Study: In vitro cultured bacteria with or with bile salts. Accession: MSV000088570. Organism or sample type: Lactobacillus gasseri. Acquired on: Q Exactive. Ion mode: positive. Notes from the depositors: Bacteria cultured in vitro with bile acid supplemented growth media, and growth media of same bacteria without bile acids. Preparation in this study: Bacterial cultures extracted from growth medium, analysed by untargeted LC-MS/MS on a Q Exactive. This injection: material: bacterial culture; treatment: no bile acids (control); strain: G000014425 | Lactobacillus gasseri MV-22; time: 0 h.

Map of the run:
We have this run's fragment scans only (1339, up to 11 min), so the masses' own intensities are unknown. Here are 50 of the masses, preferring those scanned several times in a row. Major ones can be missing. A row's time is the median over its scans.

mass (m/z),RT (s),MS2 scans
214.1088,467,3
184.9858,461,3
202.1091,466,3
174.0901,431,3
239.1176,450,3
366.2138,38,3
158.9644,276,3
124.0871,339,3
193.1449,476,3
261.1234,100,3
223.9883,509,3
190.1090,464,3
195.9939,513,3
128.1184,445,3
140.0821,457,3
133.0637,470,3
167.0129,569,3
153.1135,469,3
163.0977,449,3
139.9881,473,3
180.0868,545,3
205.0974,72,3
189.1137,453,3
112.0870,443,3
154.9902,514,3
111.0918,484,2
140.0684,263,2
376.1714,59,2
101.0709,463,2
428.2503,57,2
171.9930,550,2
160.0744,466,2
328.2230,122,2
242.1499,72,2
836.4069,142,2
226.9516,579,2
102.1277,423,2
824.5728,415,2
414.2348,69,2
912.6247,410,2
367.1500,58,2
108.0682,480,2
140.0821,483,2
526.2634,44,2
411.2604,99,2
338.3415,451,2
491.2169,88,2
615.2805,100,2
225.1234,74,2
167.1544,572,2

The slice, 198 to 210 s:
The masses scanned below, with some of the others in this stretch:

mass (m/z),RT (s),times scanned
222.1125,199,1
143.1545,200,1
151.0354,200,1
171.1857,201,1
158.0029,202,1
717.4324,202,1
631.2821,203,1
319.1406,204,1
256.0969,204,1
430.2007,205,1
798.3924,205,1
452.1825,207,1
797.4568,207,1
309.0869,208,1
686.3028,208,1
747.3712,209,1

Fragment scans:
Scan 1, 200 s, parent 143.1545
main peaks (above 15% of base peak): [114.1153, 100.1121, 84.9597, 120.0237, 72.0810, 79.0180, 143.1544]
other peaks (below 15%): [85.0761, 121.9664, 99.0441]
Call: C8H19N2+; most likely C8H18N2 as [M+H]+. No structure assigned.
Peak assignments:
  143.1544 C8H19N2+ (precursor)
  100.1121 C6H14N+ loss of C2H5N
  85.0761 C4H9N2+ loss of C4H10
  72.0810 C4H10N+ loss of C4H9N

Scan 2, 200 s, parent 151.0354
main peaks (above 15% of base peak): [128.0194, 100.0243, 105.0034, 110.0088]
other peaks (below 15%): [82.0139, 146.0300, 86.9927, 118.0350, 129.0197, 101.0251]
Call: Reads as magnesium adduct ion (MgC5H7N2O2+).

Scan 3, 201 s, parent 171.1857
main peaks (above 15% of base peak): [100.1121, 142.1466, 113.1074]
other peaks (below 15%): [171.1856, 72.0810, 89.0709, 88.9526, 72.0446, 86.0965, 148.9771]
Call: C10H23N2+; most likely C10H22N2 as [M+H]+. No structure assigned.
Chance of each structure for C10H22N2 [M+H]+:
  N,N,N',N'-tetraethylethene-1,2-diamine, CCN(C=CN(CC)CC)CC, p=17%
  none of these, p=83%
Peak assignments:
  171.1856 C10H23N2+ (precursor)
  113.1074 C6H13N2+ loss of C4H10
  100.1121 C6H14N+ loss of C4H9N
  86.0965 C5H12N+ loss of C5H11N
  72.0810 C4H10N+ loss of C6H13N

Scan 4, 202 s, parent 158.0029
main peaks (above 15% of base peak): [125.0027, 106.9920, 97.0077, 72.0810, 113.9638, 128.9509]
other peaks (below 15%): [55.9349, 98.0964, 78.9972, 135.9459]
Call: No formula scored well. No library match.

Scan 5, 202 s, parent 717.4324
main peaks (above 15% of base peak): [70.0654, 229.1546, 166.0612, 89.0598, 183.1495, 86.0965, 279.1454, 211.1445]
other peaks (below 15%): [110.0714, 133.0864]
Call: Fragments with one fitting formula: 133.0864 C6H13O3+, 110.0714 C5H8N3+, 89.0598 C4H9O2+, 86.0965 C5H12N+, 70.0654 C4H8N+. Commonly read as 89.0598 (polyethylene glycol unit), 86.0965 (leucine or isoleucine immonium), 70.0654 (proline immonium), though other structures fit. No formula scored well. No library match.

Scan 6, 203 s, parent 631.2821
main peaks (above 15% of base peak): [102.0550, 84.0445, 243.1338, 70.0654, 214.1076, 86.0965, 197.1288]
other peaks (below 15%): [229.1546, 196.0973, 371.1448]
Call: C27H43N4O13+; most likely C27H42N4O13 as [M+H]+. No structure assigned. This scan alone may not settle the call.
Peak assignments:
  371.1448 C16H23N2O8+
  243.1338 C11H19N2O4+
  229.1546 C11H21N2O3+
  214.1076 C10H16NO4+
  197.1288 C10H17N2O2+
  196.0973 C10H14NO3+
  102.0550 C4H8NO2+
  86.0965 C5H12N+
  84.0445 C4H6NO+
  70.0654 C4H8N+

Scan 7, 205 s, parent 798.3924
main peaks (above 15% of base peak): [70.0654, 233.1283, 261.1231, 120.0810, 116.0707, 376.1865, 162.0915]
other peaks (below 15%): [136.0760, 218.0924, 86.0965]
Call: Best ion formula, uncertain: C40H56N5O12+.
Peak assignments:
  376.1865 C19H26N3O5+
  261.1231 C14H17N2O3+
  233.1283 C13H17N2O2+
  218.0924 C11H12N3O2+
  162.0915 C10H12NO+
  136.0760 C8H10NO+
  120.0810 C8H10N+
  116.0707 C5H10NO2+
  86.0965 C5H12N+
  70.0654 C4H8N+

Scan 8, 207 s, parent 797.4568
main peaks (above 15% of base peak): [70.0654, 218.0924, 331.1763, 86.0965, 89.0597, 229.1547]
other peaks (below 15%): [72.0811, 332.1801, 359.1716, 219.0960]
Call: Fragments with one fitting formula: 89.0597 C4H9O2+, 86.0965 C5H12N+, 72.0811 C4H10N+, 70.0654 C4H8N+. Commonly read as 89.0597 (polyethylene glycol unit), 86.0965 (leucine or isoleucine immonium), 70.0654 (proline immonium), though other structures fit. No formula scored well. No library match.

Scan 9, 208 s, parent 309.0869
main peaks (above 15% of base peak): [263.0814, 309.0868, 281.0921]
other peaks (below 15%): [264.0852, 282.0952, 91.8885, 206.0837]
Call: [M+H]+ of C17H12N2O4; best candidate, uncertain: Flazin, O=C(O)c1cc2c([nH]c3ccccc32)c(-c2ccc(CO)o2)n1. This scan alone may not settle the call.
Chance of each structure for C17H12N2O4 [M+H]+:
  Flazin, O=C(O)c1cc2c([nH]c3ccccc32)c(-c2ccc(CO)o2)n1, p=66%
  O=C(O)c1ccc2c(=O)n3c(c(O)c2n1)-c1ccccc1CC3, p=4%
  none of these, p=30%
Peak assignments:
  309.0868 C17H13N2O4+ (precursor)
  281.0921 C16H13N2O3+ loss of CO
  263.0814 C16H11N2O2+ loss of CH2O2

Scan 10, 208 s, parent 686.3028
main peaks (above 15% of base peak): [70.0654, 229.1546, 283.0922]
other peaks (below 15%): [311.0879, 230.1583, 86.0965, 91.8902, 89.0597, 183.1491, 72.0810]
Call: Fragments with one fitting formula: 89.0597 C4H9O2+, 86.0965 C5H12N+, 70.0654 C4H8N+. Commonly read as 70.0654 (proline immonium), though other structures fit. No formula scored well. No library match.

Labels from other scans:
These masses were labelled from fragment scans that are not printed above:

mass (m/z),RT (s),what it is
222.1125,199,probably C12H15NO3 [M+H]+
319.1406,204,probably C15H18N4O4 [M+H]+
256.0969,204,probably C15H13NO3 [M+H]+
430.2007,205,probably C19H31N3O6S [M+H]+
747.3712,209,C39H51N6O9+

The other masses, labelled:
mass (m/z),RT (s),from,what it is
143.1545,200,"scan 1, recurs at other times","probably C8H18N2 [M+H]+ (perhaps background, or a peak's tail)"
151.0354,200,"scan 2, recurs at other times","probably a magnesium adduct ion (perhaps background, or a peak's tail)"
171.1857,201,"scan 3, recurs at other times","probably C10H22N2 [M+H]+ (perhaps background, or a peak's tail)"
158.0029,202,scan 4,unknown
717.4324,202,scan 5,unknown
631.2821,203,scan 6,probably C27H42N4O13 [M+H]+
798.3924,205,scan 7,tentatively C40H56N5O12+
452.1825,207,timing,probably [M+Na]+ of the molecule that gives 430.2007 (C19H31N3O6S)
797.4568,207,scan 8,unknown
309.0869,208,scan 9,"tentatively Flazin, C17H12N2O4 [M+H]+"
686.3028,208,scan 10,unknown

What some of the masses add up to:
- At 205 s, 2 masses probably come from one molecule, C19H31N3O6S: 430.2007 [M+H]+ and 452.1825 [M+Na]+.